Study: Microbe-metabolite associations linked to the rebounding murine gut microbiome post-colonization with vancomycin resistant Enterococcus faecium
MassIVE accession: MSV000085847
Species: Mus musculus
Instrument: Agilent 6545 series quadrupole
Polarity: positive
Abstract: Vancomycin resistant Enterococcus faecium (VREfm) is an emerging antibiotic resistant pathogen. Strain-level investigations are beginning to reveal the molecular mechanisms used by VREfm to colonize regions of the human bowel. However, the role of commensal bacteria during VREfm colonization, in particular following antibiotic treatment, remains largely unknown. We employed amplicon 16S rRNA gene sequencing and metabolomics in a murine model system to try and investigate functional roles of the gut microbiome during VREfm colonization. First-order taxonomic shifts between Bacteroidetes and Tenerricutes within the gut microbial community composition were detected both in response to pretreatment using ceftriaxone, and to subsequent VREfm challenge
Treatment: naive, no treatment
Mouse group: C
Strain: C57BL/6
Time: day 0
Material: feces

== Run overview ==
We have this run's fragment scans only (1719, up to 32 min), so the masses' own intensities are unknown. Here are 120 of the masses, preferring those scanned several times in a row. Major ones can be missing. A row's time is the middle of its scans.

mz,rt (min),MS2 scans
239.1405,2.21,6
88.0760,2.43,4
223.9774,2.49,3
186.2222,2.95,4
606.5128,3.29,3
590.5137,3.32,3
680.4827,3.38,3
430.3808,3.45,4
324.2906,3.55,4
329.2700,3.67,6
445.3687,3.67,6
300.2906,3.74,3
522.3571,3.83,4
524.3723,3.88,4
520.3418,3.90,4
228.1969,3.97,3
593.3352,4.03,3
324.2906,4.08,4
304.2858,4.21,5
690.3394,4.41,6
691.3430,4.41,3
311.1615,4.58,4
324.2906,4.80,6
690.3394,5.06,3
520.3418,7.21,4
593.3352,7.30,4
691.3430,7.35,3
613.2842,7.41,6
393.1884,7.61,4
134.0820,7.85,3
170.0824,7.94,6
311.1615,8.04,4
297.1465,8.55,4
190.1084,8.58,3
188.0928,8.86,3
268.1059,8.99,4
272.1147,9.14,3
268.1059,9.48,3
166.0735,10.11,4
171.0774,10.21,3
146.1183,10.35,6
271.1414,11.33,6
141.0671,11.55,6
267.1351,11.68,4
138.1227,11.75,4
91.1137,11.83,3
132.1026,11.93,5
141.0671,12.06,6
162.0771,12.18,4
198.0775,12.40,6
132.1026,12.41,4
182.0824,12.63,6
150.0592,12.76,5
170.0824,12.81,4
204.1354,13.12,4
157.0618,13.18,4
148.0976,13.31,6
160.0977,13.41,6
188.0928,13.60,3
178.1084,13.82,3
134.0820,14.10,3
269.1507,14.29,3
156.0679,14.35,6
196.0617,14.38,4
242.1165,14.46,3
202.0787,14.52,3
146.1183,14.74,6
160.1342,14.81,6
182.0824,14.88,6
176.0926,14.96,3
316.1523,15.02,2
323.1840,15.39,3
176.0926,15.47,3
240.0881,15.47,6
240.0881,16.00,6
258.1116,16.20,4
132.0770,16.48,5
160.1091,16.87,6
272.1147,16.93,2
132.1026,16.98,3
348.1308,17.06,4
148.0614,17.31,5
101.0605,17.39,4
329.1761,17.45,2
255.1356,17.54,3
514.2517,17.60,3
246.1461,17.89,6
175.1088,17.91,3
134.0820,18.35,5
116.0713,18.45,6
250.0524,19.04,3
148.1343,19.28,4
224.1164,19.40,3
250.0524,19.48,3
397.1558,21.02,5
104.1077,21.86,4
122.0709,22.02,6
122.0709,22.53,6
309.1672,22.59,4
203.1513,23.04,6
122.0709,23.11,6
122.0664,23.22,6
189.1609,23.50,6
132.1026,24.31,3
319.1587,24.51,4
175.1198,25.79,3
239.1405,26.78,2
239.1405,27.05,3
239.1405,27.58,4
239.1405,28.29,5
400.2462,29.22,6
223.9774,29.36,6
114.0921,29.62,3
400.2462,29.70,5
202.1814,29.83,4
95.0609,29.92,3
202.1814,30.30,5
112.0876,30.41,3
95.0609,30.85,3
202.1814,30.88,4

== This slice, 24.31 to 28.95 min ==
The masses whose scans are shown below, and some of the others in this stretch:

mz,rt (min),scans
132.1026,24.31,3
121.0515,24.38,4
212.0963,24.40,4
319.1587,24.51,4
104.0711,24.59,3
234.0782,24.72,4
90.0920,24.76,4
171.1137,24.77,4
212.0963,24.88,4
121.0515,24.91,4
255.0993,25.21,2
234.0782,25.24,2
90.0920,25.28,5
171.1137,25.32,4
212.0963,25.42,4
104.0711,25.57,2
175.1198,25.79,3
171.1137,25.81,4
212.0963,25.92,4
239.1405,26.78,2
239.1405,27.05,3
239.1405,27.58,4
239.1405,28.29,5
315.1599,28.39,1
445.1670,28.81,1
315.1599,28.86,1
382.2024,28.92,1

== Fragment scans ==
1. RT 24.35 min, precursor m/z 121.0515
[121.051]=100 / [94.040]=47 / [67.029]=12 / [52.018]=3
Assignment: [M+H]+ of C5H4N4, probably Purine, c1ncc2nc[nH]c2n1.
Assigned peaks: 52.018: C3H2N+; 67.029: C3H3N2+; 94.040: C4H4N3+; 121.051: precursor
Possible structures for C5H4N4 [M+H]+ (probability): Purine, c1ncc2nc[nH]c2n1 0.86; other 0.14

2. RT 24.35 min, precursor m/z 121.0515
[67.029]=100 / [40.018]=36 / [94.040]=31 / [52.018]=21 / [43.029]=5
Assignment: C5H4N4, seen as [M+H]+. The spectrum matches Purine, c1ncc2nc[nH]c2n1 (MSI level 2).
Assigned peaks: 40.018: C2H2N+; 52.018: C3H2N+; 67.029: C3H3N2+; 94.040: C4H4N3+

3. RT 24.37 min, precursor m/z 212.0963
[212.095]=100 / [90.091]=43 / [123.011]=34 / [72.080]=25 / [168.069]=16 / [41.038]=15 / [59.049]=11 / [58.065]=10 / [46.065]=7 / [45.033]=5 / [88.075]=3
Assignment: The ion is C7H18NO4S+. Likely class: Organic sulfonic acids and derivatives.
Assigned peaks: 41.038: C3H5+; 45.033: C2H5O+; 46.065: C2H8N+; 58.065: C3H8N+; 59.049: C3H7O+; 72.080: C4H10N+; 88.075: C4H10NO+; 90.091: C4H12NO+; 123.011: C3H7O3S+; 168.069: C5H14NO3S+; 212.095: precursor

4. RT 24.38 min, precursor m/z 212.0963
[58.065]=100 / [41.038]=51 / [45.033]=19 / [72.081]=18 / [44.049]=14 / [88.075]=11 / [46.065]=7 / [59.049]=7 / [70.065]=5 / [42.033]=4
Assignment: [M]+ of C7H18NO4S, probably C[N+](C)(CCO)CCCS(=O)(=O)[O-]. Likely class: Organic sulfonic acids and derivatives.
Assigned peaks: 41.038: C3H5+; 42.033: C2H4N+; 44.049: C2H6N+; 45.033: C2H5O+; 46.065: C2H8N+; 58.065: C3H8N+ dimethyliminium; 59.049: C3H7O+; 70.065: C4H8N+; 72.081: C4H10N+; 88.075: C4H10NO+
Possible structures for C7H17NO4S [M]+ (probability): C[N+](C)(CCO)CCCS(=O)(=O)[O-] 0.81; other 0.19

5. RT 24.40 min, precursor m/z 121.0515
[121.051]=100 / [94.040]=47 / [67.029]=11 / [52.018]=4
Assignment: [M+H]+ of C5H4N4, probably Purine, c1ncc2nc[nH]c2n1.
Assigned peaks: 52.018: C3H2N+; 67.029: C3H3N2+; 94.040: C4H4N3+; 121.051: precursor
Possible structures for C5H4N4 [M+H]+ (probability): Purine, c1ncc2nc[nH]c2n1 0.86; other 0.14

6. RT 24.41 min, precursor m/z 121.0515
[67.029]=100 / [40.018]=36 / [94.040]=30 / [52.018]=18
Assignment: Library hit: Purine; C5H4N4; [M+H]+; c1ncc2nc[nH]c2n1.
Assigned peaks: 40.018: C2H2N+; 52.018: C3H2N+; 67.029: C3H3N2+; 94.040: C4H4N3+

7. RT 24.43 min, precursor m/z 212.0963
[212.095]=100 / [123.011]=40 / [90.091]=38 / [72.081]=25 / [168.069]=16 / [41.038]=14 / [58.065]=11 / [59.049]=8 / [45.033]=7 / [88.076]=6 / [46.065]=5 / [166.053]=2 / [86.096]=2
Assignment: The ion is C7H18NO4S+. Likely class: Organic sulfonic acids and derivatives.
Assigned peaks: 41.038: C3H5+; 45.033: C2H5O+; 46.065: C2H8N+; 58.065: C3H8N+; 59.049: C3H7O+; 72.081: C4H10N+; 86.096: C5H12N+; 88.076: C4H10NO+; 90.091: C4H12NO+; 123.011: C3H7O3S+; 166.053: C5H12NO3S+; 168.069: C5H14NO3S+; 212.095: precursor

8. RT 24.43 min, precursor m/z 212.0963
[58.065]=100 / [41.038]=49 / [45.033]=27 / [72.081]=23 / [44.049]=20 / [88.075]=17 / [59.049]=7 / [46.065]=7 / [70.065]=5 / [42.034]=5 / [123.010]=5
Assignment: [M]+ of C7H18NO4S, probably C[N+](C)(CCO)CCCS(=O)(=O)[O-]. Likely class: Organic sulfonic acids and derivatives.
Assigned peaks: 41.038: C3H5+; 42.034: C2H4N+; 44.049: C2H6N+; 45.033: C2H5O+; 46.065: C2H8N+; 58.065: C3H8N+ dimethyliminium; 59.049: C3H7O+; 70.065: C4H8N+; 72.081: C4H10N+; 88.075: C4H10NO+; 123.010: C3H7O3S+
Possible structures for C7H17NO4S [M]+ (probability): C[N+](C)(CCO)CCCS(=O)(=O)[O-] 0.81; other 0.19

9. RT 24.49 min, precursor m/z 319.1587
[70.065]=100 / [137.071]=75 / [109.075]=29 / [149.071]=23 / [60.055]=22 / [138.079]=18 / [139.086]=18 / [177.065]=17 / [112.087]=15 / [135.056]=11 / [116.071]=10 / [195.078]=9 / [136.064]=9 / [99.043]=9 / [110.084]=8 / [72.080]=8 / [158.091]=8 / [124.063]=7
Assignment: Low-mass fragments fit 137.071 C7H9N2O+, 112.087 C5H10N3+, 70.065 C4H8N+.

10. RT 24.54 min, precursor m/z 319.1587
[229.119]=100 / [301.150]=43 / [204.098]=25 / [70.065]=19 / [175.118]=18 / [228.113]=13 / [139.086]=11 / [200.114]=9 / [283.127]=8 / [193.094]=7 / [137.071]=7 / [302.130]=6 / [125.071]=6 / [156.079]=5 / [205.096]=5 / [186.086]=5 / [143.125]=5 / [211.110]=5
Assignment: Low-mass fragments fit 137.071 C7H9N2O+, 125.071 C6H9N2O+, 70.065 C4H8N+.

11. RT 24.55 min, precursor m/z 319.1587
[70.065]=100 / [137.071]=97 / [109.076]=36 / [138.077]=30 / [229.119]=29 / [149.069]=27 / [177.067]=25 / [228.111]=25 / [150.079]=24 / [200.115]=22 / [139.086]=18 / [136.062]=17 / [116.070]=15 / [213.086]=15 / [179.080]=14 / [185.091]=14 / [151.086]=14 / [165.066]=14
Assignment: Low-mass fragments fit 151.086 C8H11N2O+, 139.086 C7H11N2O+, 137.071 C7H9N2O+, 116.070 C5H10NO2+, 109.076 C6H9N2+, 70.065 C4H8N+. Ranked ion formulas (unconfirmed): C18H24ClN2O+ 0.10.

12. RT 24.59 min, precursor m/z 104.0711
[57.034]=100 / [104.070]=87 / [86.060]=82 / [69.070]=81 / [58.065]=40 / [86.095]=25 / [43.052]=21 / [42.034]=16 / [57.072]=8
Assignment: [M+H]+ of C4H9NO2, probably 3-aminoisobutanoic acid, CC(CN)C(=O)O.
Assigned peaks: 42.034: C2H4N+; 57.034: C3H5O+; 58.065: C3H8N+; 86.060: C4H8NO+; 104.070: precursor
Possible structures for C4H9NO2 [M+H]+ (probability): 3-aminoisobutanoic acid, CC(CN)C(=O)O 0.83; other 0.17

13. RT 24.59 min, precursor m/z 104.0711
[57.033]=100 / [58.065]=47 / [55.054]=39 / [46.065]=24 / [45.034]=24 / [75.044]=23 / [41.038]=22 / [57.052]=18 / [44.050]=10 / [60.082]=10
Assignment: [M+H]+ of C4H9NO2; probably 3-aminoisobutanoic acid, CC(CN)C(=O)O or a near isomer. Likely class: Carboxylic acids and derivatives.
Assigned peaks: 41.038: C3H5+; 44.050: C2H6N+; 45.034: C2H5O+; 46.065: C2H8N+; 57.033: C3H5O+; 58.065: C3H8N+; 75.044: C3H7O2+
Possible structures for C4H9NO2 [M+H]+ (probability): 3-aminoisobutanoic acid, CC(CN)C(=O)O 0.45; other 0.55

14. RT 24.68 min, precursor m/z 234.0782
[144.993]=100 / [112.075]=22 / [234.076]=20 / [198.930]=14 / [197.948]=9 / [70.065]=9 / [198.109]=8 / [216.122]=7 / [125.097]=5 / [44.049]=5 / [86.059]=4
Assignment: C7H17NNaO4S+; most likely C7H17NO4S as [M+Na]+. No structure assigned. Likely class: Organic sulfonic acids and derivatives.
Assigned peaks: 44.049: C2H6N+; 70.065: C4H8N+; 86.059: C4H8NO+; 112.075: C6H10NO+; 144.993: C3H6NaO3S+; 234.076: precursor
Possible structures for C7H17NO4S [M+Na]+ (probability): C[N+](C)(CCO)CCCS(=O)(=O)[O-] 0.39; other 0.61

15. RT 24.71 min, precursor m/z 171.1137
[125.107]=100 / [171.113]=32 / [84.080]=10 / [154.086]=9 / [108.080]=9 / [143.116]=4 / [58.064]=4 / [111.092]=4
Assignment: C8H15N2O2+; most likely C8H14N2O2 as [M+H]+. No structure assigned. Likely class: Carboxylic acids and derivatives.
Assigned peaks: 58.064: C3H8N+; 84.080: C5H10N+; 108.080: C7H10N+; 111.092: C6H11N2+; 125.107: C7H13N2+; 154.086: C8H12NO2+; 171.113: precursor

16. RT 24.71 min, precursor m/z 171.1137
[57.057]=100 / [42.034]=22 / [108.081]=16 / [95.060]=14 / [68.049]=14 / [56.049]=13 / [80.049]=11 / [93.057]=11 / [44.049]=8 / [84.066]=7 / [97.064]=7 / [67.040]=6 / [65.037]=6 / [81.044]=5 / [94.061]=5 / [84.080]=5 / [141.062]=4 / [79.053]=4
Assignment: C8H15N2O2+; most likely C8H14N2O2 as [M+H]+. No structure assigned.
Assigned peaks: 42.034: C2H4N+; 44.049: C2H6N+; 56.049: C3H6N+; 68.049: C4H6N+; 79.053: C6H7+; 80.049: C5H6N+; 81.044: C4H5N2+; 84.080: C5H10N+; 93.057: C6H7N+•; 95.060: C5H7N2+; 97.064: C6H9O+; 108.081: C7H10N+

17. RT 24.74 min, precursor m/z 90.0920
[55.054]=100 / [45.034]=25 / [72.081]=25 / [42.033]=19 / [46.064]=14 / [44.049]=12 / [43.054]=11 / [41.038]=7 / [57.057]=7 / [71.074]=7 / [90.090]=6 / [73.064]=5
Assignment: Tentatively Dimethylethanolamine, CN(C)CCO (C4H11NO, [M+H]+).
Assigned peaks: 41.038: C3H5+; 43.054: C3H7+; 44.049: C2H6N+; 45.034: C2H5O+; 46.064: C2H8N+; 55.054: C4H7+; 72.081: C4H10N+
Possible structures for C4H11NO [M+H]+ (probability): Dimethylethanolamine, CN(C)CCO 0.57; 3-aminobutan-2-ol, CC(N)C(C)O 0.15; other 0.28

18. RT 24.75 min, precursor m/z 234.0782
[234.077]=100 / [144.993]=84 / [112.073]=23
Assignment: C7H17NNaO4S+; most likely C7H17NO4S as [M+Na]+. No structure assigned. Likely class: Organic sulfonic acids and derivatives.
Assigned peaks: 112.073: C4H11NNaO+; 144.993: C3H6NaO3S+; 234.077: precursor
Possible structures for C7H17NO4S [M+Na]+ (probability): C[N+](C)(CCO)CCCS(=O)(=O)[O-] 0.50; other 0.50

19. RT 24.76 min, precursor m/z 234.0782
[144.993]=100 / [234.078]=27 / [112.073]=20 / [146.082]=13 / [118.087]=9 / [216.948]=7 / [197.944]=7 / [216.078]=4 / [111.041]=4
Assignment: C7H17NNaO4S+; most likely C7H17NO4S as [M+Na]+. No structure assigned. Likely class: Organic sulfonic acids and derivatives.
Assigned peaks: 111.041: C4H8NaO2+; 112.073: C4H11NNaO+; 118.087: C5H12NO2+; 144.993: C3H6NaO3S+; 146.082: C6H12NO3+; 234.078: precursor
Possible structures for C7H17NO4S [M+Na]+ (probability): C[N+](C)(CCO)CCCS(=O)(=O)[O-] 0.39; other 0.61

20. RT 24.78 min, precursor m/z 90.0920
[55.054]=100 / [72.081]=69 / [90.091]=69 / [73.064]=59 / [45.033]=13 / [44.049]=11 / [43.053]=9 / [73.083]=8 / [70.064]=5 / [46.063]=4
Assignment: The ion is C4H12NO+. May be an in-source fragment.
Assigned peaks: 43.053: C3H7+; 44.049: C2H6N+; 45.033: C2H5O+; 55.054: C4H7+; 72.081: C4H10N+; 73.064: C4H9O+; 90.091: precursor

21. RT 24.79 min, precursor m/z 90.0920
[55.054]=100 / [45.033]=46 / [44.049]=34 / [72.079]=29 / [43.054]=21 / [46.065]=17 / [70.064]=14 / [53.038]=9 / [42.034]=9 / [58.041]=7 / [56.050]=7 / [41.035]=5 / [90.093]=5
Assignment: The ion is C4H12NO+. May be an in-source fragment.
Assigned peaks: 42.034: C2H4N+; 43.054: C3H7+; 44.049: C2H6N+; 45.033: C2H5O+; 46.065: C2H8N+; 55.054: C4H7+; 56.050: C3H6N+

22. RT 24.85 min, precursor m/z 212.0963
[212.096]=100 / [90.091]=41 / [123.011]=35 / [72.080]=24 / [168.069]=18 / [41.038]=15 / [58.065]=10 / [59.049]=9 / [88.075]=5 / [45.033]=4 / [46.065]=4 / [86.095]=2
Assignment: The ion is C7H18NO4S+. Likely class: Organic sulfonic acids and derivatives.
Assigned peaks: 41.038: C3H5+; 45.033: C2H5O+; 46.065: C2H8N+; 58.065: C3H8N+; 59.049: C3H7O+; 72.080: C4H10N+; 86.095: C5H12N+; 88.075: C4H10NO+; 90.091: C4H12NO+; 123.011: C3H7O3S+; 168.069: C5H14NO3S+; 212.096: precursor

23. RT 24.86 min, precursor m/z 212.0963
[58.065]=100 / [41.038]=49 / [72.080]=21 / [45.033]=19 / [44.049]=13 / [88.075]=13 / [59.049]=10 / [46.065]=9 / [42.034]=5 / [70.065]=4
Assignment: [M]+ of C7H18NO4S, probably C[N+](C)(CCO)CCCS(=O)(=O)[O-].
Assigned peaks: 41.038: C3H5+; 42.034: C2H4N+; 44.049: C2H6N+; 45.033: C2H5O+; 46.065: C2H8N+; 58.065: C3H8N+ dimethyliminium; 59.049: C3H7O+; 70.065: C4H8N+; 72.080: C4H10N+; 88.075: C4H10NO+
Possible structures for C7H17NO4S [M]+ (probability): C[N+](C)(CCO)CCCS(=O)(=O)[O-] 0.81; other 0.19

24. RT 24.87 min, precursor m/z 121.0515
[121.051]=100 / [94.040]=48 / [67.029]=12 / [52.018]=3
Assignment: [M+H]+ of C5H4N4, probably Purine, c1ncc2nc[nH]c2n1.
Assigned peaks: 52.018: C3H2N+; 67.029: C3H3N2+; 94.040: C4H4N3+; 121.051: precursor
Possible structures for C5H4N4 [M+H]+ (probability): Purine, c1ncc2nc[nH]c2n1 0.86; other 0.14

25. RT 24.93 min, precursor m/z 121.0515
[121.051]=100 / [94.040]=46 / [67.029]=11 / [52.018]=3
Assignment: [M+H]+ of C5H4N4, probably Purine, c1ncc2nc[nH]c2n1.
Assigned peaks: 52.018: C3H2N+; 67.029: C3H3N2+; 94.040: C4H4N3+; 121.051: precursor
Possible structures for C5H4N4 [M+H]+ (probability): Purine, c1ncc2nc[nH]c2n1 0.86; other 0.14

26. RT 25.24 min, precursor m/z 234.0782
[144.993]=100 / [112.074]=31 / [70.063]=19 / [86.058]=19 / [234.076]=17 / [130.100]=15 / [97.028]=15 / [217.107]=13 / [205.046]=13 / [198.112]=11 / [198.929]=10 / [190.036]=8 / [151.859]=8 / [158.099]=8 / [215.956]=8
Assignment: C7H17NNaO4S+; most likely C7H17NO4S as [M+Na]+. No structure assigned. Likely class: Organic sulfonic acids and derivatives. This scan alone may not settle the call.
Assigned peaks: 97.028: C5H5O2+; 112.074: C4H11NNaO+; 144.993: C3H6NaO3S+; 234.076: precursor
Possible structures for C7H17NO4S [M+Na]+ (probability): C[N+](C)(CCO)CCCS(=O)(=O)[O-] 0.48; other 0.52

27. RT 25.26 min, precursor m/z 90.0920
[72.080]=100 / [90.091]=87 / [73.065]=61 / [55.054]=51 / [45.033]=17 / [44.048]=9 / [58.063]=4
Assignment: Tentatively Dimethylethanolamine, CN(C)CCO (C4H11NO, [M+H]+).
Assigned peaks: 45.033: C2H5O+; 55.054: C4H7+; 72.080: C4H10N+; 73.065: C4H9O+; 90.091: precursor
Possible structures for C4H11NO [M+H]+ (probability): Dimethylethanolamine, CN(C)CCO 0.53; 3-aminobutan-2-ol, CC(N)C(C)O 0.15; other 0.32

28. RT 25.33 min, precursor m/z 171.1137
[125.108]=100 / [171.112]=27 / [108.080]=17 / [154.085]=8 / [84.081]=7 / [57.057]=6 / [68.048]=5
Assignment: C8H15N2O2+; most likely C8H14N2O2 as [M+H]+. No structure assigned. Likely class: Carboxylic acids and derivatives.
Assigned peaks: 84.081: C5H10N+; 108.080: C7H10N+; 125.108: C7H13N2+; 171.112: precursor

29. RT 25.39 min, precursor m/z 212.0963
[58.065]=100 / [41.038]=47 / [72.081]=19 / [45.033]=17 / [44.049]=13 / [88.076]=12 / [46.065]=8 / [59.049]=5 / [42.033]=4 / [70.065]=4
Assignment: [M]+ of C7H18NO4S, probably C[N+](C)(CCO)CCCS(=O)(=O)[O-]. Likely class: Organic sulfonic acids and derivatives.
Assigned peaks: 41.038: C3H5+; 42.033: C2H4N+; 44.049: C2H6N+; 45.033: C2H5O+; 46.065: C2H8N+; 58.065: C3H8N+ dimethyliminium; 59.049: C3H7O+; 70.065: C4H8N+; 72.081: C4H10N+; 88.076: C4H10NO+
Possible structures for C7H17NO4S [M]+ (probability): C[N+](C)(CCO)CCCS(=O)(=O)[O-] 0.81; other 0.19

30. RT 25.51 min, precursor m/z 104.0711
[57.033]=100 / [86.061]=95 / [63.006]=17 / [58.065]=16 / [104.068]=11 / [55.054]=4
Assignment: [M+H]+ of C4H9NO2; a weak lead is 3-aminoisobutanoic acid, CC(CN)C(=O)O or something close to it.
Assigned peaks: 57.033: C3H5O+; 58.065: C3H8N+
Possible structures for C4H9NO2 [M+H]+ (probability): 3-aminoisobutanoic acid, CC(CN)C(=O)O 0.39; other 0.61

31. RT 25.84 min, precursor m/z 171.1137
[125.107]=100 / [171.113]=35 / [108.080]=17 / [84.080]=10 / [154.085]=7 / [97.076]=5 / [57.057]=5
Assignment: C8H15N2O2+; most likely C8H14N2O2 as [M+H]+. No structure assigned.
Assigned peaks: 84.080: C5H10N+; 97.076: C5H9N2+; 108.080: C7H10N+; 125.107: C7H13N2+; 171.113: precursor

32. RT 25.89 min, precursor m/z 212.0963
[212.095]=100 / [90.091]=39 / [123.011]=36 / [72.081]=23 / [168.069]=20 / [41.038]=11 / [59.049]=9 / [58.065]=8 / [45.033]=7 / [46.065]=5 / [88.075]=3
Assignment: The ion is C7H18NO4S+.
Assigned peaks: 41.038: C3H5+; 45.033: C2H5O+; 46.065: C2H8N+; 58.065: C3H8N+; 59.049: C3H7O+; 72.081: C4H10N+; 88.075: C4H10NO+; 90.091: C4H12NO+; 123.011: C3H7O3S+; 168.069: C5H14NO3S+; 212.095: precursor

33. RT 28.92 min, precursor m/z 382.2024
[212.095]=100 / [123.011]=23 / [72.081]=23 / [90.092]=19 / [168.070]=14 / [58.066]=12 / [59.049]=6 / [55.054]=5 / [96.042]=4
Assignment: Low-mass fragments fit 90.092 C4H12NO+, 72.081 C4H10N+, 59.049 C3H7O+.

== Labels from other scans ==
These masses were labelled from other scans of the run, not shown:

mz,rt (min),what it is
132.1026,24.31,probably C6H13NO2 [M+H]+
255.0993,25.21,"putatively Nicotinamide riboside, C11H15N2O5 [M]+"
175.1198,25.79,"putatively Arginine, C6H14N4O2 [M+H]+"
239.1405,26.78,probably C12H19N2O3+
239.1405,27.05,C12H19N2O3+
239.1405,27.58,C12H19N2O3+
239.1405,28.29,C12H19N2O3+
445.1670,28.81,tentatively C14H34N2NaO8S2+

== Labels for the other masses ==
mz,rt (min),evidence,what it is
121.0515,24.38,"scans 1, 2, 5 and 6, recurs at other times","likely Purine, C5H4N4 [M+H]+ (perhaps background, or a peak's tail)"
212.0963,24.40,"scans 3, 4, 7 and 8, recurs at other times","likely C[N+](C)(CCO)CCCS(=O)(=O)[O-], C7H18NO4S [M]+, usually a lab contaminant (perhaps background, or a peak's tail)"
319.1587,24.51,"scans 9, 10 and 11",no label
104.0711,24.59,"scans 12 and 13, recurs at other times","likely 3-aminoisobutanoic acid, C4H9NO2 [M+H]+ (perhaps background, or a peak's tail)"
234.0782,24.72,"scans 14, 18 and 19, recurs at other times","probably C7H17NO4S [M+Na]+ (perhaps background, or a peak's tail)"
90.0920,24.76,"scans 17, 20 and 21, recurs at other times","tentatively Dimethylethanolamine, C4H11NO [M+H]+ (perhaps background, or a peak's tail)"
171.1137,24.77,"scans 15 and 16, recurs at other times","probably C8H14N2O2 [M+H]+ (perhaps background, or a peak's tail)"
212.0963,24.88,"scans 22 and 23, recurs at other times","likely C[N+](C)(CCO)CCCS(=O)(=O)[O-], C7H18NO4S [M]+, usually a lab contaminant (perhaps background, or a peak's tail)"
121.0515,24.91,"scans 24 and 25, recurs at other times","likely Purine, C5H4N4 [M+H]+ (perhaps background, or a peak's tail)"
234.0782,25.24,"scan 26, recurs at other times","probably C7H17NO4S [M+Na]+ (perhaps background, or a peak's tail)"
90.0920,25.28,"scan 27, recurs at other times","tentatively Dimethylethanolamine, C4H11NO [M+H]+ (perhaps background, or a peak's tail)"
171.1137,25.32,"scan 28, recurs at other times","probably C8H14N2O2 [M+H]+ (perhaps background, or a peak's tail)"
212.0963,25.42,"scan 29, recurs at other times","likely C[N+](C)(CCO)CCCS(=O)(=O)[O-], C7H18NO4S [M]+, usually a lab contaminant (perhaps background, or a peak's tail)"
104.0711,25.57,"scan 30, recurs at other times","tentatively 3-aminoisobutanoic acid or an isomer, C4H9NO2 [M+H]+ (perhaps background, or a peak's tail)"
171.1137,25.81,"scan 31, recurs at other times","probably C8H14N2O2 [M+H]+ (perhaps background, or a peak's tail)"
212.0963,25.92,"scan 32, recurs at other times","C7H18NO4S+ (perhaps background, or a peak's tail)"
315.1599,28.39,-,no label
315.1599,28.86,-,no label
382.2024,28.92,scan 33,no label